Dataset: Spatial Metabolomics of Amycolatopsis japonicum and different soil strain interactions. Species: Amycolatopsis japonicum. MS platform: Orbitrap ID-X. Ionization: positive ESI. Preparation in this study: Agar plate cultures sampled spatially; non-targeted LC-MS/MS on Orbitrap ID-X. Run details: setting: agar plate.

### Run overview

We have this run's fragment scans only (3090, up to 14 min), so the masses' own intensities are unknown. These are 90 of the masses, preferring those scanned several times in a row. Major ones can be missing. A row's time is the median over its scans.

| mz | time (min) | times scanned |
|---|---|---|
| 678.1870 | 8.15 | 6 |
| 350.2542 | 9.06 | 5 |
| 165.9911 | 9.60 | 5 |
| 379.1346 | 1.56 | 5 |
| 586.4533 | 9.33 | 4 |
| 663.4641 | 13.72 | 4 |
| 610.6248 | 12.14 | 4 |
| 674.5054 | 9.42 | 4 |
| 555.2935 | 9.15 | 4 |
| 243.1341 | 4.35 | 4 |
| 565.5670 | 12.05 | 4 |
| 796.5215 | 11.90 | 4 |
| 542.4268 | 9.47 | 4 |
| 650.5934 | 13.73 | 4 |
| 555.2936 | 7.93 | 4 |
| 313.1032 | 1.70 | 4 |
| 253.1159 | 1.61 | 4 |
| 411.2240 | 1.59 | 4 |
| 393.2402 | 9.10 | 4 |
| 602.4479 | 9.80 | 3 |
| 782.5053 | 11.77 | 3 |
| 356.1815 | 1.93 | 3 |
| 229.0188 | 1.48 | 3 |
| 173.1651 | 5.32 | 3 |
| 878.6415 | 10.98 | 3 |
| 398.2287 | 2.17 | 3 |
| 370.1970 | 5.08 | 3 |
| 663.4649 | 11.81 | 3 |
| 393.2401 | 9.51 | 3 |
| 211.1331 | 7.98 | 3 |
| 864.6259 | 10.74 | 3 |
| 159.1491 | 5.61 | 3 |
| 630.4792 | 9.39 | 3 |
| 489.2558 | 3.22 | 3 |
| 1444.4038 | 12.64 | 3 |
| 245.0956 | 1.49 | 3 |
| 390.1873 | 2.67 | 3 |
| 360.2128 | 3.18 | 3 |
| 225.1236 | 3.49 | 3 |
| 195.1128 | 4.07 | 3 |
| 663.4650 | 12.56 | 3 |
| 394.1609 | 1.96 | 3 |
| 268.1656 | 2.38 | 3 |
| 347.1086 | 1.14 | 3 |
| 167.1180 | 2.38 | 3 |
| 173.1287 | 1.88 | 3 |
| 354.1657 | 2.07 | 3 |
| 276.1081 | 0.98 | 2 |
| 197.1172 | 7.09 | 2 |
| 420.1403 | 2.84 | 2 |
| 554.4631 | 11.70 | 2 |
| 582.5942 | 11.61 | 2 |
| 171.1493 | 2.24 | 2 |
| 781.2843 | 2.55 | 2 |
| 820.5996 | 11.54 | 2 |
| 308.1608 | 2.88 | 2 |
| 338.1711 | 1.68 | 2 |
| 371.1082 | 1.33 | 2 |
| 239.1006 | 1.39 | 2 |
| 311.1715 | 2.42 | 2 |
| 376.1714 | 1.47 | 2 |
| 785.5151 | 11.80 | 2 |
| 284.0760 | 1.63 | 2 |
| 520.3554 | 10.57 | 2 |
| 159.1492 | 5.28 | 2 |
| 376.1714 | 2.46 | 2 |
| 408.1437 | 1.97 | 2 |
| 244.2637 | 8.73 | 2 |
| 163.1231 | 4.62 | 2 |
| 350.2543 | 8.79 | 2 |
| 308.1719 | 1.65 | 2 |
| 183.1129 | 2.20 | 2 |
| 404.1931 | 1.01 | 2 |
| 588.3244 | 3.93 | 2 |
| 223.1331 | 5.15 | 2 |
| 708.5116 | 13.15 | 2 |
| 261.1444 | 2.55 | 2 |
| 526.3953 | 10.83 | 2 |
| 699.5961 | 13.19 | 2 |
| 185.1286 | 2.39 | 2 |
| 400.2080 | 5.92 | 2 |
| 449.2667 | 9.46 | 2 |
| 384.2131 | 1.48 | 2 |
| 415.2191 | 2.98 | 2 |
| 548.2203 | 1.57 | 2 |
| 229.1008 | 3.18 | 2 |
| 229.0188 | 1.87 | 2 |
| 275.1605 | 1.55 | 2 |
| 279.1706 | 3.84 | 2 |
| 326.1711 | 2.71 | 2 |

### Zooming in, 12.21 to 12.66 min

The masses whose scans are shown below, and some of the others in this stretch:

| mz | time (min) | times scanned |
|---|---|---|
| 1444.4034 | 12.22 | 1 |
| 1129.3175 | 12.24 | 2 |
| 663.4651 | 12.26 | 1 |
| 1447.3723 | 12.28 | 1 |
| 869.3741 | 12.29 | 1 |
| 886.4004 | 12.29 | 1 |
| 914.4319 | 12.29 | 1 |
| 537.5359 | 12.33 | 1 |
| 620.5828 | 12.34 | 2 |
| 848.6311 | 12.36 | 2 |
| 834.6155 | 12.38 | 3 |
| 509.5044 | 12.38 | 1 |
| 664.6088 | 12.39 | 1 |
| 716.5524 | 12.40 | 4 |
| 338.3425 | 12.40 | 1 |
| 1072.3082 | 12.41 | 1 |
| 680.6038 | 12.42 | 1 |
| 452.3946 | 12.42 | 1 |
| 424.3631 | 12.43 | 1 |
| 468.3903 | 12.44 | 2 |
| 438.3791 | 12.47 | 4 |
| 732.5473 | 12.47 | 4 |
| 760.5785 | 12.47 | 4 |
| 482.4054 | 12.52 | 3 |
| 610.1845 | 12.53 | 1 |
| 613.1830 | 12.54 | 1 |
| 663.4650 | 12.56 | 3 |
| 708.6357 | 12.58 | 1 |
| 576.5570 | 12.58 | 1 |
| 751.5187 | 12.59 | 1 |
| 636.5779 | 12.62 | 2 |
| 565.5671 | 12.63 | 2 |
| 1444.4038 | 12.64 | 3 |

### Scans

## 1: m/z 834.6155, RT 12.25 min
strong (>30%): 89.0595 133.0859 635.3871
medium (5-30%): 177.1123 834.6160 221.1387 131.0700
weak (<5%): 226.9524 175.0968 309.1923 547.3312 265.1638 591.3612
Likely formula C41H84O15 ([M+NH4]+, ion C41H88NO15+). Class: Organooxygen compounds. A better scan would help confirm this.
Annotated peaks:
  m/z 834.6160 C41H88NO15+ (precursor)
  m/z 221.1387 C10H21O5+
  m/z 177.1123 C8H17O4+
  m/z 133.0859 C6H13O3+
  m/z 131.0700 C6H11O3+
  m/z 89.0595 C4H9O2+
Candidates for C41H84O15 [M+NH4]+, with the chance of each:
  CCCCCCCCCCCCCOCCOCCOCCOCCOCCOCCOCCOCCOCCOCCOCCOCCOCCOCCO (35%)
  CC(C)CCCCCCCCCCOCCOCCOCCOCCOCCOCCOCCOCCOCCOCCOCCOCCOCCOCCO (3%)
  other (62%)

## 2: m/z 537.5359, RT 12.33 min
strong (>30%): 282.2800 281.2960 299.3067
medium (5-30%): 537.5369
The ion is C34H69N2O2+.

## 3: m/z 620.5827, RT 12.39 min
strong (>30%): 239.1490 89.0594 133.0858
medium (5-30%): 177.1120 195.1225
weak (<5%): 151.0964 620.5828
Small ions: 133.0858 C6H13O3+, 89.0594 C4H9O2+. No formula scored well. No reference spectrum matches.

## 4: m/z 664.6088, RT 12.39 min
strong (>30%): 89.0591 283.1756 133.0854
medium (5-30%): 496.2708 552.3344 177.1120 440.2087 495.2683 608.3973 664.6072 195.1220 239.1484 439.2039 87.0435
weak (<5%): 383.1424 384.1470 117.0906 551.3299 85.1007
Tentative composition C38H82NO7+.
Annotated peaks:
  m/z 664.6072 C38H82NO7+ (precursor)
  m/z 283.1756 C12H27O7+
  m/z 239.1484 C10H23O6+
  m/z 195.1220 C8H19O5+
  m/z 87.0435 C4H7O2+
Candidates for C38H78O7 [M+NH4]+, with the chance of each:
  CCCCCCCCCCCCCOCCOCCOCCOCCOCCOCCOCCCCCCCCCCCCC (13%)
  CCCCCCCCCCCCCCCCCCCCCCCCCCOCCOCCOCCOCCOCCOCCO (in silico) (6%)
  other (81%)

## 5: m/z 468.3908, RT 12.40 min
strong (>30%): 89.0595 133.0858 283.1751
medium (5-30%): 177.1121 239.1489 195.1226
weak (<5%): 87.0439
Likely formula C24H50O7 ([M+NH4]+, ion C24H54NO7+). Class: Organooxygen compounds.
Annotated peaks:
  m/z 283.1751 C12H27O7+ loss of C12H27N
  m/z 239.1489 C10H23O6+
  m/z 195.1226 C8H19O5+
Candidates for C24H50O7 [M+NH4]+, with the chance of each:
  Hexaethylene glycol monododecyl ether, CCCCCCCCCCCCOCCOCCOCCOCCOCCOCCO (38%)
  CCCCCCCCCCC(C)OCCOCCOCCOCCOCCOCCO (in silico) (5%)
  other (57%)

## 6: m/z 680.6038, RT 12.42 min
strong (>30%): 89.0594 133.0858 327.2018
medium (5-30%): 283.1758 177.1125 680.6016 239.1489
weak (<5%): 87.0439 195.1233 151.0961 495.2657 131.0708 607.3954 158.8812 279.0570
Likely formula C38H78O8 ([M+NH4]+, ion C38H82NO8+).
Annotated peaks:
  m/z 680.6016 C38H82NO8+ (precursor)
  m/z 327.2018 C14H31O8+
  m/z 283.1758 C12H27O7+
  m/z 239.1489 C10H23O6+
  m/z 195.1233 C8H19O5+
  m/z 87.0439 C4H7O2+
Candidates for C38H78O8 [M+NH4]+, with the chance of each:
  CCCCCCCCCCCCCCCCCCCCCCCCOCCOCCOCCOCCOCCOCCOCCO (in silico) (17%)
  other (83%)

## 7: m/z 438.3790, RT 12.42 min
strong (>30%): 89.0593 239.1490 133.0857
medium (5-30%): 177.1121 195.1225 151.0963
Likely formula C23H48O6 ([M+NH4]+, ion C23H52NO6+). Class: Organooxygen compounds.
Annotated peaks:
  m/z 239.1490 C10H23O6+ loss of C13H29N
  m/z 195.1225 C8H19O5+
  m/z 151.0963 C6H15O4+
Candidates for C23H48O6 [M+NH4]+, with the chance of each:
  2-[2-[2-[2-(2-tridecoxyethoxy)ethoxy]ethoxy]ethoxy]ethanol, CCCCCCCCCCCCCOCCOCCOCCOCCOCCO (20%)
  CCCCCCCCCCCC(C)OCCOCCOCCOCCOCCO (in silico) (11%)
  other (69%)

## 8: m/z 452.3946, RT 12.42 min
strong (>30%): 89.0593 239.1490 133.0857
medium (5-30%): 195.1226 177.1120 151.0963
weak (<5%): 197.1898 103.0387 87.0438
Likely CCCCCCCCCCCCCCOCCOCCOCCOCCOCCO or a close isomer (C24H50O6, [M+NH4]+). Class: Organooxygen compounds.
Annotated peaks:
  m/z 239.1490 C10H23O6+
  m/z 197.1898 C13H25O+
  m/z 195.1226 C8H19O5+
  m/z 151.0963 C6H15O4+

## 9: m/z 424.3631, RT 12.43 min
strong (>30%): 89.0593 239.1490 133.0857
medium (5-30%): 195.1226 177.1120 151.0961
Likely Laureth-5, CCCCCCCCCCCCOCCOCCOCCOCCOCCO or a close isomer (C22H46O6, [M+NH4]+). Class: Organooxygen compounds.
Annotated peaks:
  m/z 239.1490 C10H23O6+ loss of C12H27N
  m/z 195.1226 C8H19O5+
  m/z 151.0961 C6H15O4+
Candidates for C22H46O6 [M+NH4]+, with the chance of each:
  Laureth-5, CCCCCCCCCCCCOCCOCCOCCOCCOCCO (49%)
  CCCCCCCCCCC(C)OCCOCCOCCOCCOCCO (17%)
  CCCCCCCCCC(CC)OCCOCCOCCOCCOCCO (9%)
  CCCCCCCC(CCCC)OCCOCCOCCOCCOCCO (4%)
  other (21%)

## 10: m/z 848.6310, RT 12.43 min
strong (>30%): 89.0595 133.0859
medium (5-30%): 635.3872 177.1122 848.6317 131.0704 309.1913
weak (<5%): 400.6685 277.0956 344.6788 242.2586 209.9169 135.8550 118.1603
Tentative composition C42H90NO15+.
Annotated peaks:
  m/z 848.6317 C42H90NO15+ (precursor)
  m/z 309.1913 C14H29O7+
  m/z 177.1122 C8H17O4+
  m/z 133.0859 C6H13O3+
  m/z 131.0704 C6H11O3+
  m/z 89.0595 C4H9O2+
Candidates for C42H86O15 [M+NH4]+, with the chance of each:
  CCCCCCCCCCCCCCOCCOCCOCCOCCOCCOCCOCCOCCOCCOCCOCCOCCOCCOCCO (46%)
  other (54%)

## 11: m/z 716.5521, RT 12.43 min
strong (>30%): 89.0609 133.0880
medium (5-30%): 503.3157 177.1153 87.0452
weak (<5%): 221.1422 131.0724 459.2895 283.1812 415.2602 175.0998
Tentative composition C36H78NO12+. A better scan would help confirm this.

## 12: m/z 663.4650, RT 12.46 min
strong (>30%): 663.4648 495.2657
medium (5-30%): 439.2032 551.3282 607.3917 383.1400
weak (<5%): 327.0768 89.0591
The ion is C33H68NaO11+. This ion alone may not settle the call.

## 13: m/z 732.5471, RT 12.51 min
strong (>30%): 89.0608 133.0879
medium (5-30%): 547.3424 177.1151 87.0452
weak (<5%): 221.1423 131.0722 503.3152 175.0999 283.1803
The ion is C36H78NO13+. A better scan would help confirm this.

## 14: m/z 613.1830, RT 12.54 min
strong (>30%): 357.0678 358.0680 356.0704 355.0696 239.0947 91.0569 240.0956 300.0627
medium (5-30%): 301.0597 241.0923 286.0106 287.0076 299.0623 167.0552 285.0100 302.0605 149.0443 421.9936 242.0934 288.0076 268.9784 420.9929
Small ions: 149.0443 C5H9O5+. No formula scored well. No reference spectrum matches.

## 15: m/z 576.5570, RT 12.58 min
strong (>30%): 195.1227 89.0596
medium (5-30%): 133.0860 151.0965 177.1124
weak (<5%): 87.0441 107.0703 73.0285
Likely formula C34H70O5 ([M+NH4]+, ion C34H74NO5+).
Annotated peaks:
  m/z 195.1227 C8H19O5+
  m/z 151.0965 C6H15O4+
Candidates for C34H70O5 [M+NH4]+, with the chance of each:
  CCCCCCCCCCCCCCCCCCCCCCCCCCOCCOCCOCCOCCO (in silico) (17%)
  CCCCCCCCCCCCCOCCOCCOCCOCCOCCCCCCCCCCCCC (7%)
  other (76%)

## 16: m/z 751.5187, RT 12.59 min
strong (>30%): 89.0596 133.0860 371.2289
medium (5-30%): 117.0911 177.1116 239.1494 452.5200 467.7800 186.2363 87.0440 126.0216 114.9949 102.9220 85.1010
Tentative composition C37H76NaO13+. This ion alone may not settle the call.
Annotated peaks:
  m/z 239.1494 C10H23O6+
  m/z 177.1116 C8H17O4+
  m/z 133.0860 C6H13O3+
  m/z 117.0911 C6H13O2+
  m/z 89.0596 C4H9O2+
  m/z 87.0440 C4H7O2+
  m/z 85.1010 C6H13+

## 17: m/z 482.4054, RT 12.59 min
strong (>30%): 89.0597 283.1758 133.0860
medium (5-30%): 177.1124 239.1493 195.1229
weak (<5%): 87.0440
Likely formula C25H52O7 ([M+NH4]+, ion C25H56NO7+). Class: Organooxygen compounds.
Annotated peaks:
  m/z 283.1758 C12H27O7+ loss of C13H29N
  m/z 239.1493 C10H23O6+
  m/z 195.1229 C8H19O5+
Candidates for C25H52O7 [M+NH4]+, with the chance of each:
  CCCCCCCCCCCCCOCCOCCOCCOCCOCCOCCO (27%)
  CCCCCCCCCCCC(C)OCCOCCOCCOCCOCCOCCO (in silico) (8%)
  other (65%)

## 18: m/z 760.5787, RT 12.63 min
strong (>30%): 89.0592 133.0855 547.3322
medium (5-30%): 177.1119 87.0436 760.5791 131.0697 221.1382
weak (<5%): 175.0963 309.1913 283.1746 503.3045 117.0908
Likely formula C38H78O13 ([M+NH4]+, ion C38H82NO13+). Class: Organooxygen compounds.
Annotated peaks:
  m/z 760.5791 C38H82NO13+ (precursor)
  m/z 547.3322 C24H51O13+
  m/z 221.1382 C10H21O5+
  m/z 177.1119 C8H17O4+
  m/z 133.0855 C6H13O3+
  m/z 131.0697 C6H11O3+
  m/z 89.0592 C4H9O2+
  m/z 87.0436 C4H7O2+
Candidates for C38H78O13 [M+NH4]+, with the chance of each:
  CCCCCCCCCCCCCCOCCOCCOCCOCCOCCOCCOCCOCCOCCOCCOCCOCCO (36%)
  CCCCCCCCCCCCC(C)OCCOCCOCCOCCOCCOCCOCCOCCOCCOCCOCCOCCO (in silico) (3%)
  other (61%)

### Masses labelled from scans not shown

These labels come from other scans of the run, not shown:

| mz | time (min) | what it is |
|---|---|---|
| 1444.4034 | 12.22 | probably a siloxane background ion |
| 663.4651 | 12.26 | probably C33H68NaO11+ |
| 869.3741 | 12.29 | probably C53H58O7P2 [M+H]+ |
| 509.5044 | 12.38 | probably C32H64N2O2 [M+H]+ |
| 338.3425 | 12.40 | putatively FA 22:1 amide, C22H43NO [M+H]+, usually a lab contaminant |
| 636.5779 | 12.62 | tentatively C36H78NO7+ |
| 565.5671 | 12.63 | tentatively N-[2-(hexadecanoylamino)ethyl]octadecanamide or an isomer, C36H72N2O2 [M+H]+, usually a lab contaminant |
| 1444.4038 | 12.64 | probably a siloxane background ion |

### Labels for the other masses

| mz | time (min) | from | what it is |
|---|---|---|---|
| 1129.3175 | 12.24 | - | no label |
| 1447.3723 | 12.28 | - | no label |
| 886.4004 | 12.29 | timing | probably [M+NH4]+ of the molecule that gives 869.3741 (C53H58O7P2) |
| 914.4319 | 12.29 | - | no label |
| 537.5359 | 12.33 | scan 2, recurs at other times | probably C34H69N2O2+ (perhaps background, or a peak's tail) |
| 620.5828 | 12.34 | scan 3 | no label |
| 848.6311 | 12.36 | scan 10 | tentatively C42H90NO15+ |
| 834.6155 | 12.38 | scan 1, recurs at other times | probably C41H84O15 [M+NH4]+ (perhaps background, or a peak's tail) |
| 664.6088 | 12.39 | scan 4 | tentatively C38H82NO7+ |
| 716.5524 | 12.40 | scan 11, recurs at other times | tentatively C36H78NO12+ (perhaps background, or a peak's tail) |
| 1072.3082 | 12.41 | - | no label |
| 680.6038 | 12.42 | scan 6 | probably C38H78O8 [M+NH4]+ |
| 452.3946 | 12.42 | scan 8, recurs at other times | likely CCCCCCCCCCCCCCOCCOCCOCCOCCOCCO or an isomer, C24H50O6 [M+NH4]+, usually a lab contaminant (perhaps background, or a peak's tail) |
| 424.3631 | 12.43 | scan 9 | likely Laureth-5 or an isomer, C22H46O6 [M+NH4]+, usually a lab contaminant |
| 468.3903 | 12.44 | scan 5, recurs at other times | probably C24H50O7 [M+NH4]+ (perhaps background, or a peak's tail) |
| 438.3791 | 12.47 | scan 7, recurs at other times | probably C23H48O6 [M+NH4]+ (perhaps background, or a peak's tail) |
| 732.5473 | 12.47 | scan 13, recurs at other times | probably C36H78NO13+ (perhaps background, or a peak's tail) |
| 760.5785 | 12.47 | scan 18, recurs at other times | probably C38H78O13 [M+NH4]+ (perhaps background, or a peak's tail) |
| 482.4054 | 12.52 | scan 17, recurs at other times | probably C25H52O7 [M+NH4]+ (perhaps background, or a peak's tail) |
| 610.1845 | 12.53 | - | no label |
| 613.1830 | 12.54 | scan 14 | no label |
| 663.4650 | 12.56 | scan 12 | probably C33H68NaO11+ |
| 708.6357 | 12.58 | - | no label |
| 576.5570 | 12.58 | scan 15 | probably C34H70O5 [M+NH4]+ |
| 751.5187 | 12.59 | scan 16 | tentatively C37H76NaO13+ |

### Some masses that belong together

- At 12.29 min, 2 masses probably come from one molecule, C53H58O7P2: 869.3741 [M+H]+ and 886.4004 [M+NH4]+.